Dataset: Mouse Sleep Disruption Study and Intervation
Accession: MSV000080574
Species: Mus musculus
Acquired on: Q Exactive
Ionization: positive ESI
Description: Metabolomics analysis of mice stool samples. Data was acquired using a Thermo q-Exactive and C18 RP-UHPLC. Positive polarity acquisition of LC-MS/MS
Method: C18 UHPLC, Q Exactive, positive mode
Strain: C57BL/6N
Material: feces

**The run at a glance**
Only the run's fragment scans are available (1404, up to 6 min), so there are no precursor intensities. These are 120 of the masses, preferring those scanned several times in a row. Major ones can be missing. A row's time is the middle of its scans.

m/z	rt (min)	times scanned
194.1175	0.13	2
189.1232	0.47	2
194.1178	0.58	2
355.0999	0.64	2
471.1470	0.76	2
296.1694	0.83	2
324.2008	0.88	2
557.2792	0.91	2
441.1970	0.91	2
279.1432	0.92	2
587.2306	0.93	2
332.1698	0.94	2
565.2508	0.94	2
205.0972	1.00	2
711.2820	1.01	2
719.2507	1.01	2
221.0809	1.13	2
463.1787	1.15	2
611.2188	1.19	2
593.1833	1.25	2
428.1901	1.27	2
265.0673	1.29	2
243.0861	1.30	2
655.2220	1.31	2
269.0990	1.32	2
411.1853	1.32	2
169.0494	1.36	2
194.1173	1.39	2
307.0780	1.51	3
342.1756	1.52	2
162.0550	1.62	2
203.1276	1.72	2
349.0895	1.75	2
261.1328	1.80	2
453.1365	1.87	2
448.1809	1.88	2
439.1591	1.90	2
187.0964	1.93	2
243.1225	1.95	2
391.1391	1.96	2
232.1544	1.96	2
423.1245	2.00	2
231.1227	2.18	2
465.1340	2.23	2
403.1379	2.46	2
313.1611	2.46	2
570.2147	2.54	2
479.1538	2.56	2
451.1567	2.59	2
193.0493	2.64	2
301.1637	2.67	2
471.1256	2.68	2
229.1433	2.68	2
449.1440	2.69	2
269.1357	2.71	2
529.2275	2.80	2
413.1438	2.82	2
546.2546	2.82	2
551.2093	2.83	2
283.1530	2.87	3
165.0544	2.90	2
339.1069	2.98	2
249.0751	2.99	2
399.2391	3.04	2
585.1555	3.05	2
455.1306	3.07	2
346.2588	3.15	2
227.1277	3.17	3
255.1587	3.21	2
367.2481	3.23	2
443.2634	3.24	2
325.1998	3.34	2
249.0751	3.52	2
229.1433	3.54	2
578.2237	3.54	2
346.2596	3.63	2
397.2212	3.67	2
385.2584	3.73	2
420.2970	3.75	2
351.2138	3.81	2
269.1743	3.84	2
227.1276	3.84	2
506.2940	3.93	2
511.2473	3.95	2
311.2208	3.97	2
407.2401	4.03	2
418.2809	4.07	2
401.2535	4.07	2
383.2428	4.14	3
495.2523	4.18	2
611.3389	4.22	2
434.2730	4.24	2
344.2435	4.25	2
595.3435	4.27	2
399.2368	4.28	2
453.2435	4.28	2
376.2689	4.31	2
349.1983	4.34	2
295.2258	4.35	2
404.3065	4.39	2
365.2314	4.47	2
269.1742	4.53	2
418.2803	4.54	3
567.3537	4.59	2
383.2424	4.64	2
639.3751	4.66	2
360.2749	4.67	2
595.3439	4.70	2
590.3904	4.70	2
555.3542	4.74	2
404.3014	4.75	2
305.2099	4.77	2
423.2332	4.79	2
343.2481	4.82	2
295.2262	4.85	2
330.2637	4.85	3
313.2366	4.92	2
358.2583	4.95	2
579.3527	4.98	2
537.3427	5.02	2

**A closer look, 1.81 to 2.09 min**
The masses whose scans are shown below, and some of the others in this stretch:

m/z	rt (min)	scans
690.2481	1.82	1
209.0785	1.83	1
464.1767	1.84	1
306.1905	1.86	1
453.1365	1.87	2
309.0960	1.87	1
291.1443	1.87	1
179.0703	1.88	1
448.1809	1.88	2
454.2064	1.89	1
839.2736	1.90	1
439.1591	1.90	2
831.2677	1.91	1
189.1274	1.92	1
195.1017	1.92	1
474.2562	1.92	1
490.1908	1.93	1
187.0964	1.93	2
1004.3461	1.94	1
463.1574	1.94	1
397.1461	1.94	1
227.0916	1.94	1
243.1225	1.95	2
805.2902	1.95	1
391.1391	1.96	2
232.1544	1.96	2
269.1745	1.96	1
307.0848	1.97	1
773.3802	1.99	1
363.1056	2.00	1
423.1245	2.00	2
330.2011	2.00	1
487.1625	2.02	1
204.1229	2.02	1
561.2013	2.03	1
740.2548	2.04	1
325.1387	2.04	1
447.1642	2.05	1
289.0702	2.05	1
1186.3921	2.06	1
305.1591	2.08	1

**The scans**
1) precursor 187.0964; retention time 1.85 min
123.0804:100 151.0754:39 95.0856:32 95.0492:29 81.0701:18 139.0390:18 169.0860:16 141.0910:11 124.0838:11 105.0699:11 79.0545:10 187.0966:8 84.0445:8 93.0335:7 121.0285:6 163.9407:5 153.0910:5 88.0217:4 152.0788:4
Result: Composition C9H15O4+; not identified further.
Peak assignments: 79.0545: C6H7+ | 81.0701: C6H9+ | 93.0335: C6H5O+ | 95.0492: C6H7O+ loss of C3H8O3 | 95.0856: C7H11+ loss of C2H4O4 | 105.0699: C8H9+ | 121.0285: C7H5O2+ | 123.0804: C8H11O+ loss of CH2O2 + H2O | 139.0390: C7H7O3+ | 141.0910: C8H13O2+ loss of CH2O2 | 151.0754: C9H11O2+ loss of 2 H2O | 169.0860: C9H13O3+ loss of H2O | 187.0966: precursor

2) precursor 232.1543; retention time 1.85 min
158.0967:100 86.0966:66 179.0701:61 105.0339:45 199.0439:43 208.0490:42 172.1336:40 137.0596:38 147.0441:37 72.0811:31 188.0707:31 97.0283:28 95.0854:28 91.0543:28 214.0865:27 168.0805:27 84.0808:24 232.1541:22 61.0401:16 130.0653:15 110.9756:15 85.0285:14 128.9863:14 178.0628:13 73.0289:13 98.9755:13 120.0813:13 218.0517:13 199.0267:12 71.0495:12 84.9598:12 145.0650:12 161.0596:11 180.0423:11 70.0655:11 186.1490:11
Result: Tentative composition C11H22NO4+.

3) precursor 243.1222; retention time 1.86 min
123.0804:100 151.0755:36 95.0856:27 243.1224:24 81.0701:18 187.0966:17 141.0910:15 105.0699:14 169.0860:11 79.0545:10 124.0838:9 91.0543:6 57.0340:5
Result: Composition C12H19O5+; not identified further.
Peak assignments: 57.0340: C3H5O+ | 79.0545: C6H7+ | 81.0701: C6H9+ | 91.0543: C7H7+ | 95.0856: C7H11+ | 105.0699: C8H9+ | 123.0804: C8H11O+ | 141.0910: C8H13O2+ | 151.0755: C9H11O2+ loss of C3H8O3 | 169.0860: C9H13O3+ loss of C3H6O2 | 187.0966: C9H15O4+ loss of C3H4O | 243.1224: precursor

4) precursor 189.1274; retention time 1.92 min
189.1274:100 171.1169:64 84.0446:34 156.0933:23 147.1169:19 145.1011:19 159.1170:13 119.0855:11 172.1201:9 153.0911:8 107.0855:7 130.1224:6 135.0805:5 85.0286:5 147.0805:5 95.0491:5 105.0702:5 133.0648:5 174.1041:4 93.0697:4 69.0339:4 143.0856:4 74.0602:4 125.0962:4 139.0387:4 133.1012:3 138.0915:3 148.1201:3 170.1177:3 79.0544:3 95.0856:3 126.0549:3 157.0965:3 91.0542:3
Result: Composition C13H17O+; not identified further.
Peak assignments: 69.0339: C4H5O+ | 79.0544: C6H7+ | 91.0542: C7H7+ loss of C6H10O | 93.0697: C7H9+ loss of C6H8O | 95.0491: C6H7O+ loss of C7H10 | 95.0856: C7H11+ loss of C6H6O | 105.0702: C8H9+ loss of C5H8O | 107.0855: C8H11+ loss of C5H6O | 119.0855: C9H11+ loss of C4H6O | 125.0962: C8H13O+ loss of C5H4 | 133.0648: C9H9O+ loss of C4H8 | 133.1012: C10H13+ loss of C3H4O | 135.0805: C9H11O+ loss of C4H6 | 143.0856: C11H11+ loss of C2H6O | 145.1011: C11H13+ loss of C2H4O | 147.0805: C10H11O+ loss of C3H6 | 147.1169: C11H15+ loss of C2H2O | 156.0933: C12H12+• | 159.1170: C12H15+ loss of CH2O | 171.1169: C13H15+ loss of H2O | 189.1274: precursor

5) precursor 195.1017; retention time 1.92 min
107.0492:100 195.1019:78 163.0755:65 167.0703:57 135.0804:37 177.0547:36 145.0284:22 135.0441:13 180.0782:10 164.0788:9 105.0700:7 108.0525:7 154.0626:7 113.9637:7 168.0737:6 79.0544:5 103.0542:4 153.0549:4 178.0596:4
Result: Composition C11H15O3+; not identified further.
Peak assignments: 79.0544: C6H7+ | 103.0542: C8H7+ loss of C3H8O3 | 105.0700: C8H9+ loss of C3H6O3 | 107.0492: C7H7O+ loss of C4H8O2 | 135.0441: C8H7O2+ loss of C3H8O | 135.0804: C9H11O+ loss of C2H4O2 | 153.0549: C8H9O3+ loss of C3H6 | 163.0755: C10H11O2+ loss of CH4O | 167.0703: C9H11O3+ loss of C2H4 | 180.0782: C10H12O3+• | 195.1019: precursor
Chance of each structure for C11H14O3 [M+H]+: 2,6-Dimethoxy-4-(1-propenyl)phenol, CC=Cc1cc(OC)c(O)c(OC)c1 0.46 | COc1cc2c(c(OC)c1O)CCC2 0.07 | 2,4-dimethoxy-6-[(E)-prop-1-enyl]phenol, CC=Cc1cc(OC)cc(OC)c1O 0.03 | other 0.44

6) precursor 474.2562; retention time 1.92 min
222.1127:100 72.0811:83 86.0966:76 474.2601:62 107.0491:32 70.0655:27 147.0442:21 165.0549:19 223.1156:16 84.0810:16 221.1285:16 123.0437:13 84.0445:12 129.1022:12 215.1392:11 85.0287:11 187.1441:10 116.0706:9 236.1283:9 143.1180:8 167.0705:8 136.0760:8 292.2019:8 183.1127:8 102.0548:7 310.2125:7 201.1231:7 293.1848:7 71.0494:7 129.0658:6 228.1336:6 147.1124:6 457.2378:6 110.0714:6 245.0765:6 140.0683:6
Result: [M+H]+ of C25H35N3O6; probably Di-dihydrocaffeoyl spermidine, O=C(CCc1ccc(O)c(O)c1)NCCCCNCCCNC(=O)CCc1ccc(O)c(O)c1 or a near isomer.
Peak assignments: 70.0655: C4H8N+ | 71.0494: C4H7O+ | 72.0811: C4H10N+ | 84.0445: C4H6NO+ | 84.0810: C5H10N+ | 85.0287: C4H5O2+ | 86.0966: C5H12N+ | 102.0548: C4H8NO2+ | 107.0491: C7H7O+ | 110.0714: C5H8N3+ | 116.0706: C5H10NO2+ | 123.0437: C7H7O2+ | 129.0658: C5H9N2O2+ | 129.1022: C6H13N2O+ | 136.0760: C8H10NO+ | 143.1180: C7H15N2O+ | 147.0442: C9H7O2+ | 147.1124: C6H15N2O2+ | 165.0549: C9H9O3+ | 167.0705: C9H11O3+ | 183.1127: C9H15N2O2+ | 187.1441: C9H19N2O2+ | 201.1231: C9H17N2O3+ | 215.1392: C10H19N2O3+ | 221.1285: C12H17N2O2+ | 222.1127: C12H16NO3+ | 228.1336: C10H18N3O3+ | 236.1283: C13H18NO3+ | 245.0765: C9H13N2O6+ | 292.2019: C16H26N3O2+ | 293.1848: C16H25N2O3+ | 310.2125: C16H28N3O3+ | 474.2601: precursor
Chance of each structure for C25H35N3O6 [M+H]+: Di-dihydrocaffeoyl spermidine, O=C(CCc1ccc(O)c(O)c1)NCCCCNCCCNC(=O)CCc1ccc(O)c(O)c1 0.49 | NCCCNCCCCN(C(=O)CCc1ccc(O)c(O)c1)C(=O)CCc1ccc(O)c(O)c1 0.05 | NCCCCN(CCCNC(=O)CCc1ccc(O)c(O)c1)C(=O)CCc1ccc(O)c(O)c1 0.04 | NCCCN(CCCCNC(=O)CCc1ccc(O)c(O)c1)C(=O)CCc1ccc(O)c(O)c1 0.03 | other 0.39

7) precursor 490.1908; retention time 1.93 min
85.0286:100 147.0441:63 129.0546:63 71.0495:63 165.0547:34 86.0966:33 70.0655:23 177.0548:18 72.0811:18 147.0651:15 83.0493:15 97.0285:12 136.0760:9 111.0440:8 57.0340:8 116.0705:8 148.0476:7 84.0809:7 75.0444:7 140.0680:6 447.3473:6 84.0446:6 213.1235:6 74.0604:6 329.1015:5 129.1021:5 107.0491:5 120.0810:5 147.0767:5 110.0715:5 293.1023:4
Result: Composition C21H32NO12+; not identified further.
Peak assignments: 57.0340: C3H5O+ | 71.0495: C4H7O+ | 75.0444: C3H7O2+ | 83.0493: C5H7O+ | 85.0286: C4H5O2+ | 97.0285: C5H5O2+ | 107.0491: C7H7O+ | 111.0440: C6H7O2+ | 129.0546: C6H9O3+ | 147.0441: C9H7O2+ | 147.0651: C6H11O4+ | 165.0547: C9H9O3+ | 177.0548: C10H9O3+ | 293.1023: C15H17O6+ | 329.1015: C18H17O6+

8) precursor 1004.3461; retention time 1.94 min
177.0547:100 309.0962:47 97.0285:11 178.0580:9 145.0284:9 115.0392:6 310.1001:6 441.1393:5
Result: Likely formula C40H58O28 ([M+NH4]+, ion C40H62NO28+).
Peak assignments: 97.0285: C5H5O2+ | 115.0392: C5H7O3+ | 145.0284: C9H5O2+ | 177.0547: C10H9O3+ | 309.0962: C15H17O7+ | 441.1393: C20H25O11+

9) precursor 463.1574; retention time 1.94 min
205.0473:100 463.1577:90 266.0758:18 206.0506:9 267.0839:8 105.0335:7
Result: Tentatively COc1cc(C(O)C(CO)Oc2c(OC)cc(C(O)C(O)CO)cc2OC)ccc1O (C21H28O10, [M+Na]+).
Peak assignments: 105.0335: C7H5O+ | 205.0473: C9H10NaO4+ | 266.0758: C11H15NaO6+• | 267.0839: C11H16NaO6+ | 463.1577: precursor
Chance of each structure for C21H28O10 [M+Na]+: COc1cc(C(O)C(CO)Oc2c(OC)cc(C(O)C(O)CO)cc2OC)ccc1O 0.57 | other 0.43

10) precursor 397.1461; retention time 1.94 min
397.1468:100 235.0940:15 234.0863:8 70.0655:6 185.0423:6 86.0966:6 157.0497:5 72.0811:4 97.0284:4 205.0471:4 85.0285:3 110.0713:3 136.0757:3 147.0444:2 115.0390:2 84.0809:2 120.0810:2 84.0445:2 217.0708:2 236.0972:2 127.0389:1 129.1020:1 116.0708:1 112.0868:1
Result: Losses from the precursor: C6H10O5 to 235.0940. Fragments with one fitting formula: 120.0810 C8H10N+, 116.0708 C5H10NO2+, 115.0390 C5H7O3+, 112.0868 C5H10N3+, 86.0966 C5H12N+, 85.0285 C4H5O2+, 84.0809 C5H10N+, 84.0445 C4H6NO+, 72.0811 C4H10N+, 70.0655 C4H8N+. Formula candidates: C15H21N6O7+ 0.28.

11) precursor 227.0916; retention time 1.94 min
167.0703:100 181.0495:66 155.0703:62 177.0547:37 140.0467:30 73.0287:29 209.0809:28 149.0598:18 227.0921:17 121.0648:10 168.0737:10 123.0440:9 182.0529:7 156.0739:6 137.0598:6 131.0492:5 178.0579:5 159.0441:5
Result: [M+H]+ of C11H14O5; a weak lead is COc1cc(C(=O)CCO)cc(OC)c1O or something close to it. Class: Organooxygen compounds.
Peak assignments: 73.0287: C3H5O2+ | 121.0648: C8H9O+ | 123.0440: C7H7O2+ | 131.0492: C9H7O+ | 137.0598: C8H9O2+ loss of C3H6O3 | 140.0467: C7H8O3+• | 149.0598: C9H9O2+ loss of C2H6O3 | 155.0703: C8H11O3+ loss of C3H4O2 | 159.0441: C10H7O2+ | 167.0703: C9H11O3+ loss of C2H4O2 | 177.0547: C10H9O3+ | 181.0495: C9H9O4+ loss of C2H6O | 209.0809: C11H13O4+ loss of H2O | 227.0921: precursor
Chance of each structure for C11H14O5 [M+H]+: COc1cc(C(=O)CCO)cc(OC)c1O 0.20 | other 0.80

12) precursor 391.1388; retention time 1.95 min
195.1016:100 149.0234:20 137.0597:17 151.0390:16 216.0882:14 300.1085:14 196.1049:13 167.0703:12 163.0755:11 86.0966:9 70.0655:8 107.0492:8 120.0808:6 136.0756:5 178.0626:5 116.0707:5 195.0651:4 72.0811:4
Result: Tentative composition C20H23O8+.
Peak assignments: 107.0492: C7H7O+ | 137.0597: C8H9O2+ | 149.0234: C8H5O3+ | 151.0390: C8H7O3+ | 163.0755: C10H11O2+ | 167.0703: C9H11O3+ | 195.0651: C10H11O4+ | 195.1016: C11H15O3+

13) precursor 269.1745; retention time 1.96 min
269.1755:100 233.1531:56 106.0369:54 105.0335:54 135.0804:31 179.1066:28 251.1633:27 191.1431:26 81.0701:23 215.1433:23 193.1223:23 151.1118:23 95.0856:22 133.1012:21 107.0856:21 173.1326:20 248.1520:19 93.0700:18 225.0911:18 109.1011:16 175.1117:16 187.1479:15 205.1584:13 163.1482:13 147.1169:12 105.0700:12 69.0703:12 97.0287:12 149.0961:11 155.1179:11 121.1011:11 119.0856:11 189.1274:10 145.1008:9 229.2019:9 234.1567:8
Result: Likely formula C15H24O4 ([M+H]+, ion C15H25O4+).
Peak assignments: 69.0703: C5H9+ | 81.0701: C6H9+ | 93.0700: C7H9+ | 95.0856: C7H11+ | 97.0287: C5H5O2+ | 105.0335: C7H5O+ | 105.0700: C8H9+ | 107.0856: C8H11+ | 109.1011: C8H13+ | 119.0856: C9H11+ | 121.1011: C9H13+ | 133.1012: C10H13+ | 135.0804: C9H11O+ | 145.1008: C11H13+ | 147.1169: C11H15+ | 149.0961: C10H13O+ | 151.1118: C10H15O+ | 163.1482: C12H19+ | 173.1326: C13H17+ | 175.1117: C12H15O+ | 179.1066: C11H15O2+ loss of C4H10O2 | 187.1479: C14H19+ | 189.1274: C13H17O+ | 191.1431: C13H19O+ loss of C2H6O3 | 193.1223: C12H17O2+ loss of C3H8O2 | 205.1584: C14H21O+ loss of CH2O2 + H2O | 215.1433: C15H19O+ loss of 3 H2O | 233.1531: C15H21O2+ loss of 2 H2O | 251.1633: C15H23O3+ loss of H2O | 269.1755: precursor
Chance of each structure for C15H24O4 [M+H]+: Deoxydihydro-artemisinin, CC1CCC2C(C)C(O)OC3OC4(C)CCC1C32O4 0.16 | other 0.84

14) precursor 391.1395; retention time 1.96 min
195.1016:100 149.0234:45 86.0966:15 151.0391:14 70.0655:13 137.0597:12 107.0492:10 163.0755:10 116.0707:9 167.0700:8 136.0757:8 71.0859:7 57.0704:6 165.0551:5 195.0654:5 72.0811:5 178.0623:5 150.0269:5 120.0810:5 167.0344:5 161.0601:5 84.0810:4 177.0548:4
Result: Fragments with one fitting formula: 116.0707 C5H10NO2+, 86.0966 C5H12N+, 72.0811 C4H10N+, 71.0859 C5H11+, 70.0655 C4H8N+, 57.0704 C4H9+. Formula candidates: C21H19N4O4+ 0.38.

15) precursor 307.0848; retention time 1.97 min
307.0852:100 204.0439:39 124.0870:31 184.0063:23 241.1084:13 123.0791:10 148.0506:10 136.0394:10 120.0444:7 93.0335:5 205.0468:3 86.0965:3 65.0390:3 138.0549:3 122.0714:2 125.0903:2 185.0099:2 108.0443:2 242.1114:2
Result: [M+H]+ of C13H14N4O3S, probably Cc1cc(C)nc(NS(=O)(=O)c2ccc(NC=O)cc2)n1. Class: Benzene and substituted derivatives.
Peak assignments: 65.0390: C5H5+ | 93.0335: C6H5O+ | 108.0443: C6H6NO+ | 120.0444: C7H6NO+ from *c1ccc(NC=O)cc1 | 122.0714: C6H8N3+ from *Nc1nc(C)cc(C)n1 | 123.0791: C6H9N3+• | 124.0870: C6H10N3+ from *Nc1nc(C)cc(C)n1 | 136.0394: C7H6NO2+ | 138.0549: C7H8NO2+ | 148.0506: C7H6N3O+ | 184.0063: C7H6NO3S+ from *S(=O)(=O)c1ccc(NC=O)cc1 | 204.0439: C6H10N3O3S+ | 241.1084: C13H13N4O+ loss of H2O2S | 307.0852: precursor
Chance of each structure for C13H14N4O3S [M+H]+: Cc1cc(C)nc(NS(=O)(=O)c2ccc(NC=O)cc2)n1 0.73 | other 0.27

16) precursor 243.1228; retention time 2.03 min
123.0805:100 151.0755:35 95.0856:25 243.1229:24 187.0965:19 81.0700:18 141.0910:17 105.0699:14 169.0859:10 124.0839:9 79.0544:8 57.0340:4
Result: Composition C12H19O5+; not identified further.
Peak assignments: 57.0340: C3H5O+ | 79.0544: C6H7+ | 81.0700: C6H9+ | 95.0856: C7H11+ | 105.0699: C8H9+ | 123.0805: C8H11O+ | 141.0910: C8H13O2+ | 151.0755: C9H11O2+ loss of C3H8O3 | 169.0859: C9H13O3+ loss of C3H6O2 | 187.0965: C9H15O4+ loss of C3H4O | 243.1229: precursor

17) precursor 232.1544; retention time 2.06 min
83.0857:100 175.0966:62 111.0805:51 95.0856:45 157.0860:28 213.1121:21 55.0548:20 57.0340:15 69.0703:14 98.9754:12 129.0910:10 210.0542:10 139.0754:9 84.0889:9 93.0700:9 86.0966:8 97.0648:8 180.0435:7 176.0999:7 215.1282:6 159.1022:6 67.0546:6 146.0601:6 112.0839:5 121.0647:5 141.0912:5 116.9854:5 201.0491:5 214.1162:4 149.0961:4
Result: Likely formula C11H18O4 ([M+NH4]+, ion C11H22NO4+).
Peak assignments: 55.0548: C4H7+ | 57.0340: C3H5O+ | 67.0546: C5H7+ | 69.0703: C5H9+ | 83.0857: C6H11+ | 93.0700: C7H9+ | 95.0856: C7H11+ | 97.0648: C6H9O+ | 111.0805: C7H11O+ | 121.0647: C8H9O+ | 129.0910: C7H13O2+ | 139.0754: C8H11O2+ | 141.0912: C8H13O2+ loss of C3H9NO2 | 149.0961: C10H13O+ | 157.0860: C8H13O3+ loss of C3H9NO | 159.1022: C8H15O3+ loss of C3H7NO | 175.0966: C8H15O4+ loss of C3H7N | 215.1282: C11H19O4+ loss of NH3
Chance of each structure for C11H18O4 [M+NH4]+: 2-methyl-1,4-dioxacyclododecane-5,12-dione, CC1COC(=O)CCCCCCC(=O)O1 0.07 | 1,5-dioxacyclotridecane-6,13-dione, O=C1CCCCCCC(=O)OCCCO1 0.05 | other 0.88

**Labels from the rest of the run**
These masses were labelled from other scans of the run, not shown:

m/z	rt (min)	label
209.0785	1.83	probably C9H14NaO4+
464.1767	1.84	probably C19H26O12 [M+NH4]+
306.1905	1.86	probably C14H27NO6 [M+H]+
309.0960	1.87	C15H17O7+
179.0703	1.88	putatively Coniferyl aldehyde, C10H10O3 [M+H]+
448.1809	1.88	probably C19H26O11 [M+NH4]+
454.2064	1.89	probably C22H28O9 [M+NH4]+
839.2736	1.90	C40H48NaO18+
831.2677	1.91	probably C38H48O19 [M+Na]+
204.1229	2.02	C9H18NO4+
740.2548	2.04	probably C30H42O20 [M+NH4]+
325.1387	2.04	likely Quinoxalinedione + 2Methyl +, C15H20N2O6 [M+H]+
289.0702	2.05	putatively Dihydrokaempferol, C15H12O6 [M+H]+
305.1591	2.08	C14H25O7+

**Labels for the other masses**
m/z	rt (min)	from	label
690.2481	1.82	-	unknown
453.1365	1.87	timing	probably [M+Na]+ of the molecule that gives 448.1809 (C19H26O11)
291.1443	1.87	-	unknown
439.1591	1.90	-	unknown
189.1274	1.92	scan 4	C13H17O+
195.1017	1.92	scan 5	C11H15O3+
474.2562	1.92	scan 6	likely Di-dihydrocaffeoyl spermidine or an isomer, C25H35N3O6 [M+H]+
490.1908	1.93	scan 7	C21H32NO12+
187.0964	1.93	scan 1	C9H15O4+
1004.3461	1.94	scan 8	probably C40H58O28 [M+NH4]+
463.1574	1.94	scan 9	tentatively COc1cc(C(O)C(CO)Oc2c(OC)cc(C(O)C(O)CO)cc2OC)ccc1O, C21H28O10 [M+Na]+
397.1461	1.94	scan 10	unknown
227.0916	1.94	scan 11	tentatively COc1cc(C(=O)CCO)cc(OC)c1O or an isomer, C11H14O5 [M+H]+
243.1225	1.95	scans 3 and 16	C12H19O5+
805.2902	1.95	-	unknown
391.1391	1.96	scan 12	tentatively C20H23O8+
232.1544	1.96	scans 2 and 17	probably C11H18O4 [M+NH4]+
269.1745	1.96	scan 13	probably C15H24O4 [M+H]+
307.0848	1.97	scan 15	likely Cc1cc(C)nc(NS(=O)(=O)c2ccc(NC=O)cc2)n1, C13H14N4O3S [M+H]+
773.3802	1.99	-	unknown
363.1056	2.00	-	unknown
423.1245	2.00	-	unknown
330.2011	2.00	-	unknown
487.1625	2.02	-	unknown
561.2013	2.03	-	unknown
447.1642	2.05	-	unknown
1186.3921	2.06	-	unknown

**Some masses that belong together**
- At 1.88 min, 2 masses probably come from one molecule, C19H26O11: 448.1809 [M+NH4]+ and 453.1365 [M+Na]+.